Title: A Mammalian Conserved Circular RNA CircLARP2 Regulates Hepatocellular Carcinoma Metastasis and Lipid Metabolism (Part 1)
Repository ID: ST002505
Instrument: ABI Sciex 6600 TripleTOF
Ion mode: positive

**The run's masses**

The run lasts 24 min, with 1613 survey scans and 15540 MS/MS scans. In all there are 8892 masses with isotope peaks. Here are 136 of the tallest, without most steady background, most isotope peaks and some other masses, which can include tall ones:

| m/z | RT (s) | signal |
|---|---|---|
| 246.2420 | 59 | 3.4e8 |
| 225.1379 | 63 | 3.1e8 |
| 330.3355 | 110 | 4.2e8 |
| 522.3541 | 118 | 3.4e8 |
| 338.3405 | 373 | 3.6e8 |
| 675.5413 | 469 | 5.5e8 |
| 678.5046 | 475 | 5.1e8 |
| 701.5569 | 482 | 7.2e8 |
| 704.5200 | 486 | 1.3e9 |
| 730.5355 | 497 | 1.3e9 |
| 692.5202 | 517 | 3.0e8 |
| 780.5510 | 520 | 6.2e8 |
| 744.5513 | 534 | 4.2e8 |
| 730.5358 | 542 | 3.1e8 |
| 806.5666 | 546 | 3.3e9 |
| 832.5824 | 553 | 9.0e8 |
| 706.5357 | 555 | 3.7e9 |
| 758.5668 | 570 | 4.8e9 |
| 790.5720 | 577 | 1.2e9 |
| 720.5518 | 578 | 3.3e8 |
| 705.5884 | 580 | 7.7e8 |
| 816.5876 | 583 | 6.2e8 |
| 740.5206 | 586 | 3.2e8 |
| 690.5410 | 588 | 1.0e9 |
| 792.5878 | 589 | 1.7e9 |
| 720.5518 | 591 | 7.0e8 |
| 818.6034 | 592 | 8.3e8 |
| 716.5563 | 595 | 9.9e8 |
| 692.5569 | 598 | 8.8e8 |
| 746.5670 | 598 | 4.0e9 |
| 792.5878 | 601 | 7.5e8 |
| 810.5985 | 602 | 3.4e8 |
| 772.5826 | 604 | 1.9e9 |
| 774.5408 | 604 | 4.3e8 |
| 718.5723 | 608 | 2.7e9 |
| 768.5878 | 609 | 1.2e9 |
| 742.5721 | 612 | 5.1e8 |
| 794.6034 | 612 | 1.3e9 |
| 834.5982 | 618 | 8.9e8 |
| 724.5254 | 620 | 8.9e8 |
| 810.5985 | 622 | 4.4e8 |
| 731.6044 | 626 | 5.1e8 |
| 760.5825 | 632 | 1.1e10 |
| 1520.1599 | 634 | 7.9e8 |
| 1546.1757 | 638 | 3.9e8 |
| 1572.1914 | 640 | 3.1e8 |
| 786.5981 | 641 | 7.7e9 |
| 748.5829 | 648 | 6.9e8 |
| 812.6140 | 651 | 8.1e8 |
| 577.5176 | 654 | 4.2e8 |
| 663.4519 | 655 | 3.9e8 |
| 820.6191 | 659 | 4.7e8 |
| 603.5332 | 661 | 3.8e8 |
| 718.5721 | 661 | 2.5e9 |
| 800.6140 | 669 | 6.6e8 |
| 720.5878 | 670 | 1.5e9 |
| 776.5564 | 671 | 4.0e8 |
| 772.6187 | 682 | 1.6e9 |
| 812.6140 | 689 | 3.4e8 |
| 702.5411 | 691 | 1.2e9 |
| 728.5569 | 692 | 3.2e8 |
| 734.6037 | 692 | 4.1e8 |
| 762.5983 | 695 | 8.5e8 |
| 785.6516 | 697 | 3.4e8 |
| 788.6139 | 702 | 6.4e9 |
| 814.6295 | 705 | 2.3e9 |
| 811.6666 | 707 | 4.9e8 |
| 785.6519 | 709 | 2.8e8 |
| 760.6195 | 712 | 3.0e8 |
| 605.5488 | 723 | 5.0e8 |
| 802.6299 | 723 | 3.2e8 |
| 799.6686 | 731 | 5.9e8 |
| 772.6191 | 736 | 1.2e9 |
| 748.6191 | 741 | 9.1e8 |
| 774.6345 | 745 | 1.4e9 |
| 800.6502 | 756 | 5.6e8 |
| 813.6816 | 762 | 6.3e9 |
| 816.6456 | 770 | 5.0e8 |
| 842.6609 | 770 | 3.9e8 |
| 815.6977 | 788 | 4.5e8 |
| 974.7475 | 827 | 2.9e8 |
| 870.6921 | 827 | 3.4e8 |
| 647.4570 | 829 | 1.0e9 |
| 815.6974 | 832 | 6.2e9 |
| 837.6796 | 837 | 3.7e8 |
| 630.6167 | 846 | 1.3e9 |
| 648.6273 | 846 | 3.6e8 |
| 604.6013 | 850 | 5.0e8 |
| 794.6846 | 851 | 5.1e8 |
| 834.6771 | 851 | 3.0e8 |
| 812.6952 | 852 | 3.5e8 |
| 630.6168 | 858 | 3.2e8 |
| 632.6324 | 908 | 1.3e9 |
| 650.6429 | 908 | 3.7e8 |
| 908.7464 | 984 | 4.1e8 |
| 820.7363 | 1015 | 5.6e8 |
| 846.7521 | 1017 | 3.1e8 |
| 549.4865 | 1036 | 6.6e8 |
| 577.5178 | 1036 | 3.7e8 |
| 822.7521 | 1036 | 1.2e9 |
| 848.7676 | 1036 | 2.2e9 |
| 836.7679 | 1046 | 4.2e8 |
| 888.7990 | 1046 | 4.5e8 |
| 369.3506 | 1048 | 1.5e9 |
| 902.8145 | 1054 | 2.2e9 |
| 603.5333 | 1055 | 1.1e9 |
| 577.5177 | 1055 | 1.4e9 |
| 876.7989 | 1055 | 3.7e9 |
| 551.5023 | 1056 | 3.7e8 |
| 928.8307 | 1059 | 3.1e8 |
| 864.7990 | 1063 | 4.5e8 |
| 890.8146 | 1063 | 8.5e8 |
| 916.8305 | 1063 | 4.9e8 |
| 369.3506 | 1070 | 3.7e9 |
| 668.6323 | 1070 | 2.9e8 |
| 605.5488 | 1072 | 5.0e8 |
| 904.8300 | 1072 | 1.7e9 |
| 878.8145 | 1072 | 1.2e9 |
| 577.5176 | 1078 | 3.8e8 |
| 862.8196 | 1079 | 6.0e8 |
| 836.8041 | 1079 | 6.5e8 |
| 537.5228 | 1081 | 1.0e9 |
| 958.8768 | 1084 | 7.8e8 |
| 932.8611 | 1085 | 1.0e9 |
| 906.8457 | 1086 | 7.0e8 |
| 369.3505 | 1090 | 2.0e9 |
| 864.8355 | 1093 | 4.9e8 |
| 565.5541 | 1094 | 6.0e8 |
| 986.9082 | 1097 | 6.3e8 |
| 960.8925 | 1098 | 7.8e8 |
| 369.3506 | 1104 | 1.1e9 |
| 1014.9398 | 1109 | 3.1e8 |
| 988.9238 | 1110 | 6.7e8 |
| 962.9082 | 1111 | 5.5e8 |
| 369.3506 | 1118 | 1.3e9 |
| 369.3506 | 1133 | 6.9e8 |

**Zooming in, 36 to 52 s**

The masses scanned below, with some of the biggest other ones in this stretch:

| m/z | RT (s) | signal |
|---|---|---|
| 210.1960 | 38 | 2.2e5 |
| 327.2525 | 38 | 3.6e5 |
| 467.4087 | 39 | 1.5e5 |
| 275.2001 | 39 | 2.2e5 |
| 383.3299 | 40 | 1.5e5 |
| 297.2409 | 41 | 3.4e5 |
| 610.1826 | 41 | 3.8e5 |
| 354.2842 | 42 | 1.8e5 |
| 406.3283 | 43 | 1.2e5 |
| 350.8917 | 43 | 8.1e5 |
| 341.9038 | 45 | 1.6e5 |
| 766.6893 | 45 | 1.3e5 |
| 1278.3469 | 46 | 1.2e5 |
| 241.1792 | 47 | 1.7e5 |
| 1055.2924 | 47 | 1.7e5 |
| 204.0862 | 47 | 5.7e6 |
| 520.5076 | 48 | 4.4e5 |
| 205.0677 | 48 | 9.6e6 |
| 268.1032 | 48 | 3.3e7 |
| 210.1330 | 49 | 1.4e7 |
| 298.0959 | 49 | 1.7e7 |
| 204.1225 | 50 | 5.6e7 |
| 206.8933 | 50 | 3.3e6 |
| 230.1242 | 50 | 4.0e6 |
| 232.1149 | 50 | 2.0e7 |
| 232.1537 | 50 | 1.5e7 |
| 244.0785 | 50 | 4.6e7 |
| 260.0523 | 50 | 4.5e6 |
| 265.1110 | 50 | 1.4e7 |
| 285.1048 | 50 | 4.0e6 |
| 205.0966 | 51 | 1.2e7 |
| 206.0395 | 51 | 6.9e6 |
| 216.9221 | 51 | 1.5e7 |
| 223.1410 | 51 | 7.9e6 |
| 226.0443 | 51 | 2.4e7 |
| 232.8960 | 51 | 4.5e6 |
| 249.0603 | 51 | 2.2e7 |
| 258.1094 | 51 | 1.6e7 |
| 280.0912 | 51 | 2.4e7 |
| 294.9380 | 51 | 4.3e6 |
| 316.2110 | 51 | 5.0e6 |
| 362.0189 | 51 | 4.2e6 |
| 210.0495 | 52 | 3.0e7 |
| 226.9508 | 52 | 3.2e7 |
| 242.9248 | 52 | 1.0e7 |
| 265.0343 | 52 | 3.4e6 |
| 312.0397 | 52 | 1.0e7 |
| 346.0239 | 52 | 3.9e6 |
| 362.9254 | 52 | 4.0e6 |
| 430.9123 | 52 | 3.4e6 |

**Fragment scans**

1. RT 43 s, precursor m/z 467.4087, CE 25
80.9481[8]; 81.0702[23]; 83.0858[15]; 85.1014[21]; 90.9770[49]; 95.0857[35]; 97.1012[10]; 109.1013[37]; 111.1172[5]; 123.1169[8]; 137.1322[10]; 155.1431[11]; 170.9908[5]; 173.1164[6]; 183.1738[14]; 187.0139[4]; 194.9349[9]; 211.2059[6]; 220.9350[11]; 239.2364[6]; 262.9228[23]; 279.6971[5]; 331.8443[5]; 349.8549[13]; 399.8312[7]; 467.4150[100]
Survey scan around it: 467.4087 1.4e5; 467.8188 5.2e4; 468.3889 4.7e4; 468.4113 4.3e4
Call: Fragments with one fitting formula: 155.1431 C10H19O+, 137.1322 C10H17+, 123.1169 C9H15+, 111.1172 C8H15+, 109.1013 C8H13+, 97.1012 C7H13+, 95.0857 C7H11+, 85.1014 C6H13+, 83.0858 C6H11+, 81.0702 C6H9+.

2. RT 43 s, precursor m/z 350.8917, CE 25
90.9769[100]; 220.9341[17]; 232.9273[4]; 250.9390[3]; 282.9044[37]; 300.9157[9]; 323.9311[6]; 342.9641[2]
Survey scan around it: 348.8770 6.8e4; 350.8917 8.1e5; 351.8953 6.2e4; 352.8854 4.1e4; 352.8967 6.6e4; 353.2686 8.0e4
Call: Reads as inorganic or metal-containing ion.

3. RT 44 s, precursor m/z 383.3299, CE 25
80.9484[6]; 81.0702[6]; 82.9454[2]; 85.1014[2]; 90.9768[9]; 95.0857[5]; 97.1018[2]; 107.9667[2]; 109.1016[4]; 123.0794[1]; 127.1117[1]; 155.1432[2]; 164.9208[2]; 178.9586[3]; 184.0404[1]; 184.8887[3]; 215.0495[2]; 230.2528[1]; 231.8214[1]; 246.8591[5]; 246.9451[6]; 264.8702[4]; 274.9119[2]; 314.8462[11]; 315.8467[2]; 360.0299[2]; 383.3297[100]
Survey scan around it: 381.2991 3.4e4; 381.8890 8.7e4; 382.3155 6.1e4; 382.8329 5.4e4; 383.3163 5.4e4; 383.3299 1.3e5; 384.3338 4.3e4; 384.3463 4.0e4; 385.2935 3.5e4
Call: Best ion formula, uncertain: C27H43O+. This spectrum alone may not be enough to confirm it.

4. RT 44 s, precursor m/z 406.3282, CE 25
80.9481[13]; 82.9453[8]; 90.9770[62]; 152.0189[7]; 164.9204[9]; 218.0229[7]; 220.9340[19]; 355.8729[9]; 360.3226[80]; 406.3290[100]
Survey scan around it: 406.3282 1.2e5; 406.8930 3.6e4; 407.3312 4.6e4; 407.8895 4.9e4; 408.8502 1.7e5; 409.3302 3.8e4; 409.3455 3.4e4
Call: Composition C23H45NNaO3+; not identified further. This ion alone may not settle the call.

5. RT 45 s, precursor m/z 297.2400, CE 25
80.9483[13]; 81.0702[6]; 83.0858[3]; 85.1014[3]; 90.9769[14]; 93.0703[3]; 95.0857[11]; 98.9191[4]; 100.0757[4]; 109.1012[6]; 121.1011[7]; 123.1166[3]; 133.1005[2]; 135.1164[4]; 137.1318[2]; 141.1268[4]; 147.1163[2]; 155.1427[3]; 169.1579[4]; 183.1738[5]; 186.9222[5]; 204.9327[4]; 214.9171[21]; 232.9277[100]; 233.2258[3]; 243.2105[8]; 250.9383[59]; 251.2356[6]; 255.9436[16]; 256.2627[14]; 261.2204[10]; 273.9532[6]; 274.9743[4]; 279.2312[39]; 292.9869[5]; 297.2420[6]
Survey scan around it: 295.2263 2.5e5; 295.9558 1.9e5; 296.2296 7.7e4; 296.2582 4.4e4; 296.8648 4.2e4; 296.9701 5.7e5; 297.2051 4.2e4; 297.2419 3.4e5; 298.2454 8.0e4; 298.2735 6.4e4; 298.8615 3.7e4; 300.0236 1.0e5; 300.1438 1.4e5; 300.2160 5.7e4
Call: Neutral losses: H2O to 279.2312. Fragments with one fitting formula: 95.0857 C7H11+, 81.0702 C6H9+. The spectrum may be mixed.

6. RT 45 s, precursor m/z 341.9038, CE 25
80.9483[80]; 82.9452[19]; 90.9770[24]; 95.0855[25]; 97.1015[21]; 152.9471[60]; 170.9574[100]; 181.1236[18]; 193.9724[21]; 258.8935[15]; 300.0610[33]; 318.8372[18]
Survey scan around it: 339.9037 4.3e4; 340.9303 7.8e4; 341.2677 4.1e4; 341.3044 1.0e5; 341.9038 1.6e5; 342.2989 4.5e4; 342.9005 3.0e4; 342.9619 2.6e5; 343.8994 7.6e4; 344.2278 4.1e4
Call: Reads as inorganic or metal-containing ion.

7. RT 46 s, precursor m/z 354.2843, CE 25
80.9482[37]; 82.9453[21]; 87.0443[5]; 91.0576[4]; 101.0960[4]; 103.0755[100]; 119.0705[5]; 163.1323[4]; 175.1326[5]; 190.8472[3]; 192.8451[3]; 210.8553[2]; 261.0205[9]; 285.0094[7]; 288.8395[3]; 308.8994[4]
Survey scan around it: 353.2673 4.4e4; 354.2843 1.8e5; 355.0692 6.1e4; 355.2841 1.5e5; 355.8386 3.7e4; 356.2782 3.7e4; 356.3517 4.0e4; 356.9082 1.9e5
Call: Fragments with one fitting formula: 119.0705 C5H11O3+, 103.0755 C5H11O2+.

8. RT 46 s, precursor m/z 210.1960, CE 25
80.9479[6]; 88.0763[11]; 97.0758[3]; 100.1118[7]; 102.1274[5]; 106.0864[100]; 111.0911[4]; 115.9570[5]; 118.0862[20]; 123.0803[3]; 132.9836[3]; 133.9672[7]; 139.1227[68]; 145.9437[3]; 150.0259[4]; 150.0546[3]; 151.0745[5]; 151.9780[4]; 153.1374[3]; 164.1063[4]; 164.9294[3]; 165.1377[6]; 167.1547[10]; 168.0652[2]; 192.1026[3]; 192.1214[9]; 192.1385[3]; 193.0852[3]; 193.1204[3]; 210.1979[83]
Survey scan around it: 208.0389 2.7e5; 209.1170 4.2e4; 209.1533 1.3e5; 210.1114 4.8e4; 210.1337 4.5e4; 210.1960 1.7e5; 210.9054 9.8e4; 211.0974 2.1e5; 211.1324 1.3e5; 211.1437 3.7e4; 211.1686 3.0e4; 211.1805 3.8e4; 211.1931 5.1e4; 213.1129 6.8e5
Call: Best ion formula, uncertain: C12H24N3+. This spectrum alone may not be enough to confirm it.

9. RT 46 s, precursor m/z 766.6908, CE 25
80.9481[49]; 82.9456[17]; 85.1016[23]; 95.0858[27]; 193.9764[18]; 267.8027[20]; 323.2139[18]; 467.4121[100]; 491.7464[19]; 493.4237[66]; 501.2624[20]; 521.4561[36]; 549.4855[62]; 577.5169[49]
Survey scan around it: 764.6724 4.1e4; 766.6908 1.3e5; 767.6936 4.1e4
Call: triacylglycerol; TG 44:1; C47H88O6; [M+NH4]+. Sum composition; the individual chains are not resolved.
Assigned peaks: m/z 85.1016 C6H13+; m/z 95.0858 C7H11+; m/z 493.4237 C31H57O4+; m/z 521.4561 C33H61O4+

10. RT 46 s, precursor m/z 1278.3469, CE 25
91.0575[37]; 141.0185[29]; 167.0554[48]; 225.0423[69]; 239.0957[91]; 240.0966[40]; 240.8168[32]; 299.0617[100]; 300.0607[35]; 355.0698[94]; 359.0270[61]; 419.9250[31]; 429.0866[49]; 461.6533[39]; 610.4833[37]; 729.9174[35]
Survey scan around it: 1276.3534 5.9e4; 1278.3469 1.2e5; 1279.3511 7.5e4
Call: Reads as siloxane background ion.

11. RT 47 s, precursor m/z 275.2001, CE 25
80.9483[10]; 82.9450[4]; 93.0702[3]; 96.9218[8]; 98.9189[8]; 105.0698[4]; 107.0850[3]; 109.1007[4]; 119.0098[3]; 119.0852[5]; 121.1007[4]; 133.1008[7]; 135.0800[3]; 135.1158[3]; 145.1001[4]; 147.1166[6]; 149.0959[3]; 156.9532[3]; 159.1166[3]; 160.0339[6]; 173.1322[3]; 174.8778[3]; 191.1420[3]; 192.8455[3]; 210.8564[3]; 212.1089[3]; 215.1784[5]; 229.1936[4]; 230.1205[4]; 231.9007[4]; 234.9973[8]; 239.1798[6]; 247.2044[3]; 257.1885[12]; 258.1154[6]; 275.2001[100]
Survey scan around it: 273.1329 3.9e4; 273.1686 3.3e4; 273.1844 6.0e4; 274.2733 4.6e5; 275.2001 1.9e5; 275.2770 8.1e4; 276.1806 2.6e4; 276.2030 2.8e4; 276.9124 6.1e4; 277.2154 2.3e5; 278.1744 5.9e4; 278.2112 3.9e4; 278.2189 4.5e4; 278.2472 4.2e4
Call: Best ion formula, uncertain: C18H27O2+.

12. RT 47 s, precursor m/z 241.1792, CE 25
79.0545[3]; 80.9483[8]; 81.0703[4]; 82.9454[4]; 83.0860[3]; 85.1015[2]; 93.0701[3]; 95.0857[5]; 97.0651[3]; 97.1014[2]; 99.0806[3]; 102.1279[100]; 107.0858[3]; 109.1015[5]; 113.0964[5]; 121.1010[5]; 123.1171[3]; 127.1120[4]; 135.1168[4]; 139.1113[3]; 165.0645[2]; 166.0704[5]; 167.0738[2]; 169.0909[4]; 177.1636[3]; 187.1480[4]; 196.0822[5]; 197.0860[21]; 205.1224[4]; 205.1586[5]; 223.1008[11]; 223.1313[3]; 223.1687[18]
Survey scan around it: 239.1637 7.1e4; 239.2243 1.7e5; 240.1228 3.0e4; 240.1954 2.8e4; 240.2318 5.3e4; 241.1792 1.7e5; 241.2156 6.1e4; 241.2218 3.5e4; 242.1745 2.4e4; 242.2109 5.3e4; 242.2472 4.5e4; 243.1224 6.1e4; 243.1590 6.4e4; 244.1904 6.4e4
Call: Best ion formula, uncertain: C14H25O3+. Much of the strong signal is not assigned to this ion.

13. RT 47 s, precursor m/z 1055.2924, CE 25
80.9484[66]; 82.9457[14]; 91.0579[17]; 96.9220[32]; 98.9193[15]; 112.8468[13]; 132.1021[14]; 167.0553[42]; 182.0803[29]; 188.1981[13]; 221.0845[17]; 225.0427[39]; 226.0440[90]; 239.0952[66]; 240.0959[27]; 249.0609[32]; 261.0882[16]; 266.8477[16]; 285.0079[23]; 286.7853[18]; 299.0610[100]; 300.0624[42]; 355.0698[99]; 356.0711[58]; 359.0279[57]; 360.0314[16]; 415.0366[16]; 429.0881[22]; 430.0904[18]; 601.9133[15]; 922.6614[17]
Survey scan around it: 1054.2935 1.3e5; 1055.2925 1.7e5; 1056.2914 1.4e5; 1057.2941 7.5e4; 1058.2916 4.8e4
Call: Reads as siloxane background ion.

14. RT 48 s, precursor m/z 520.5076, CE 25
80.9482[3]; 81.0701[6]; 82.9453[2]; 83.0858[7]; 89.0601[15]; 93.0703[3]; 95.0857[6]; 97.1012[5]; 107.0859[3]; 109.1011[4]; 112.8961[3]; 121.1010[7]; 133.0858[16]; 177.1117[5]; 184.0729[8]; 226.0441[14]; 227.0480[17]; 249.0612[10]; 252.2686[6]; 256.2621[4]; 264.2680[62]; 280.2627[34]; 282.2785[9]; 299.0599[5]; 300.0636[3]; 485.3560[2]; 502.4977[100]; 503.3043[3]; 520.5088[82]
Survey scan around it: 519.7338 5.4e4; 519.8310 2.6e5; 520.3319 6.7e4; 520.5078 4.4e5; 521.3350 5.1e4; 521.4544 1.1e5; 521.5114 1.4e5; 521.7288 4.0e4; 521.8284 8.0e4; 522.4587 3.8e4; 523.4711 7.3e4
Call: Level 3: Cer 18:1;O2/16:0 | C34H67NO3 | [M+H-H2O]+.
Assigned peaks: m/z 81.0701 C6H9+; m/z 83.0858 C6H11+; m/z 95.0857 C7H11+; m/z 97.1012 C7H13+; m/z 121.1010 C9H13+; m/z 252.2686 C17H34N+; m/z 264.2680 C18H34N+; m/z 280.2627 C18H34NO+; m/z 282.2785 C18H36NO+; m/z 502.4977 C34H64NO+ loss of H2O; m/z 520.5088 C34H66NO2+ (precursor)

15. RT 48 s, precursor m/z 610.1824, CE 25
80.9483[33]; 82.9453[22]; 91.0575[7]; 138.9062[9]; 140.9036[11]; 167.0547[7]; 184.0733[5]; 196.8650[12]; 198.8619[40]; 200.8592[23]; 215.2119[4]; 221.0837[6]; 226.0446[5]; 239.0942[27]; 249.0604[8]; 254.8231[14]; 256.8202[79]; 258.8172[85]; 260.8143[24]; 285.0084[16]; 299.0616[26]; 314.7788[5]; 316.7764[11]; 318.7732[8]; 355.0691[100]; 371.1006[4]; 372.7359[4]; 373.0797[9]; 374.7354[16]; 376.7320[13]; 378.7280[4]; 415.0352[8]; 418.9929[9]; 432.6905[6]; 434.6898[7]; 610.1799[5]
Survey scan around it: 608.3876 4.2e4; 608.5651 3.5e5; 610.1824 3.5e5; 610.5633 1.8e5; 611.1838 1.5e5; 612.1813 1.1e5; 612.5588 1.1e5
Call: Reads as siloxane background ion. A better scan would help confirm this.

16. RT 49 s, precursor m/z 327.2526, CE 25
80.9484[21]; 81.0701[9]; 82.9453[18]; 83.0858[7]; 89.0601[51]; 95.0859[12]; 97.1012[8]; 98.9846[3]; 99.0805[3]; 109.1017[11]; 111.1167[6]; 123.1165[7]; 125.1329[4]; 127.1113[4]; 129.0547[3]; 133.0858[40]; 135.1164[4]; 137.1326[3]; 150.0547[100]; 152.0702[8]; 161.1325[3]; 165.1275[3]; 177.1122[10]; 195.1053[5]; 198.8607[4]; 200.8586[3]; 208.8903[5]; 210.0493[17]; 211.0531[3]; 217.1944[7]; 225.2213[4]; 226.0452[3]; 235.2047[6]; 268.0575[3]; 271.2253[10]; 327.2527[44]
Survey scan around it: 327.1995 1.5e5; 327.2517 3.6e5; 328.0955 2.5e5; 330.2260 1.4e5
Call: Composition C19H35O4+; not identified further. A better scan would help confirm this.

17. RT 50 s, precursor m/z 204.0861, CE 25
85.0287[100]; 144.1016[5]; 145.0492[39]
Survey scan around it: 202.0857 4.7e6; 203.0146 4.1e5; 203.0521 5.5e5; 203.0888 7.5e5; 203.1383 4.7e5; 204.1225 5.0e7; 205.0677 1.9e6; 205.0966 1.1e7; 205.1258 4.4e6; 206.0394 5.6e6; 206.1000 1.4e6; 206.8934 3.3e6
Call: Composition C8H14NO5+; not identified further.
Assigned peaks: m/z 85.0287 C4H5O2+; m/z 145.0492 C6H9O4+ loss of C2H5NO

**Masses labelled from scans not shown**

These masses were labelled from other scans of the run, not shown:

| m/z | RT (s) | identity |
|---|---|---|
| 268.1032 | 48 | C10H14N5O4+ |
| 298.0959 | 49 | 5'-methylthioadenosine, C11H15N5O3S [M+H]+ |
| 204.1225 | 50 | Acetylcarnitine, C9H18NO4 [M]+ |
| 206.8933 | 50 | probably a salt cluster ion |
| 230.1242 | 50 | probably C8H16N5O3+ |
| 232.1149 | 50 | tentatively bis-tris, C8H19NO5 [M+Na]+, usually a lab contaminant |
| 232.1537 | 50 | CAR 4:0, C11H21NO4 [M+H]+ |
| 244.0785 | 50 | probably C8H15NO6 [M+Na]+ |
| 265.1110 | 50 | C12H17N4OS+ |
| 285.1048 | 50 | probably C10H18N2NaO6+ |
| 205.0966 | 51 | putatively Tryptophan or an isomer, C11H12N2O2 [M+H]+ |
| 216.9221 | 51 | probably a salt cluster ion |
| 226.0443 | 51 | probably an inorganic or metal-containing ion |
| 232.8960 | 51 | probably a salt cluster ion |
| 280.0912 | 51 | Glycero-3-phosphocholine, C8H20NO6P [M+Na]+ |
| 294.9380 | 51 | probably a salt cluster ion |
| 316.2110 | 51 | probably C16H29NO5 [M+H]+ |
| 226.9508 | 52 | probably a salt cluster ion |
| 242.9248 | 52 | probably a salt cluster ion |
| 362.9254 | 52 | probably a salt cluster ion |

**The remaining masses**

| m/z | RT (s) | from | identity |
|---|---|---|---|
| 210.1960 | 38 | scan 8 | tentatively C12H24N3+ |
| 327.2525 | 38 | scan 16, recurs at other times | probably C19H35O4+ (perhaps background, or a peak's tail) |
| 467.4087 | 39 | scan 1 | unknown |
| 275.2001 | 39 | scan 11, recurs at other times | tentatively C18H27O2+ (perhaps background, or a peak's tail) |
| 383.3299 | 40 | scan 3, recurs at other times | tentatively C27H43O+ (perhaps background, or a peak's tail) |
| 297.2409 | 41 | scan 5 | unknown |
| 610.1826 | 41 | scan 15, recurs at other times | probably a siloxane background ion (perhaps background, or a peak's tail) |
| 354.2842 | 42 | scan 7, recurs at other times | unknown (perhaps background, or a peak's tail) |
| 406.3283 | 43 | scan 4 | probably C23H45NNaO3+ |
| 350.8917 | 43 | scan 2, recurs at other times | probably an inorganic or metal-containing ion (perhaps background, or a peak's tail) |
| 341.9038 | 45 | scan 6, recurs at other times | probably an inorganic or metal-containing ion (perhaps background, or a peak's tail) |
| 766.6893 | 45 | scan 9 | TG 44:1, C47H88O6 [M+NH4]+ |
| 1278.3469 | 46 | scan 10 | probably a siloxane background ion |
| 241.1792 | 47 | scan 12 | tentatively C14H25O3+ (the spectrum may be mixed) |
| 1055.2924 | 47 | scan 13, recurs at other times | probably a siloxane background ion (perhaps background, or a peak's tail) |
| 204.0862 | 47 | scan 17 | C8H14NO5+ |
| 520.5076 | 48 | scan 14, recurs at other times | Cer 18:1;O2/16:0, C34H67NO3 [M+H-H2O]+ (perhaps background, or a peak's tail) |
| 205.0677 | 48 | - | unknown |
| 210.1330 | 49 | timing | probably [M+H]+ of the molecule that gives 232.1149 (tentatively bis-tris), usually a lab contaminant |
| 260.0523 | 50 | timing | probably [M+K]+ of the molecule that gives 244.0785 (C8H15NO6) |
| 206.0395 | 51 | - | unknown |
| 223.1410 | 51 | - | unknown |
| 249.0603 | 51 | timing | probably [M+2Na-H]+ of the molecule that gives 205.0966 (putatively Tryptophan or an isomer) |
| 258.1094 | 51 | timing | probably [M+H]+ of the molecule that gives 280.0912 (Glycero-3-phosphocholine) |
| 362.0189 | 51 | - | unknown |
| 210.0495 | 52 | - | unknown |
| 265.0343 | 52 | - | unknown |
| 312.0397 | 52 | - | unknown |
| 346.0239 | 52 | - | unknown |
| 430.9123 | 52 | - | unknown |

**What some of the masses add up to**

- At 50 s, 2 masses probably come from one molecule, tentatively bis-tris (C8H19NO5), usually a lab contaminant: 232.1149 [M+Na]+ and 210.1330 [M+H]+.
- At 50 s, 2 masses probably come from one molecule, C8H15NO6: 244.0785 [M+Na]+ and 260.0523 [M+K]+.
- At 51 s, 2 masses probably come from one molecule, Glycero-3-phosphocholine (C8H20NO6P): 280.0912 [M+Na]+ and 258.1094 [M+H]+.
- At 51 s, 2 masses probably come from one molecule, putatively Tryptophan or an isomer (C11H12N2O2): 205.0966 [M+H]+ and 249.0603 [M+2Na-H]+.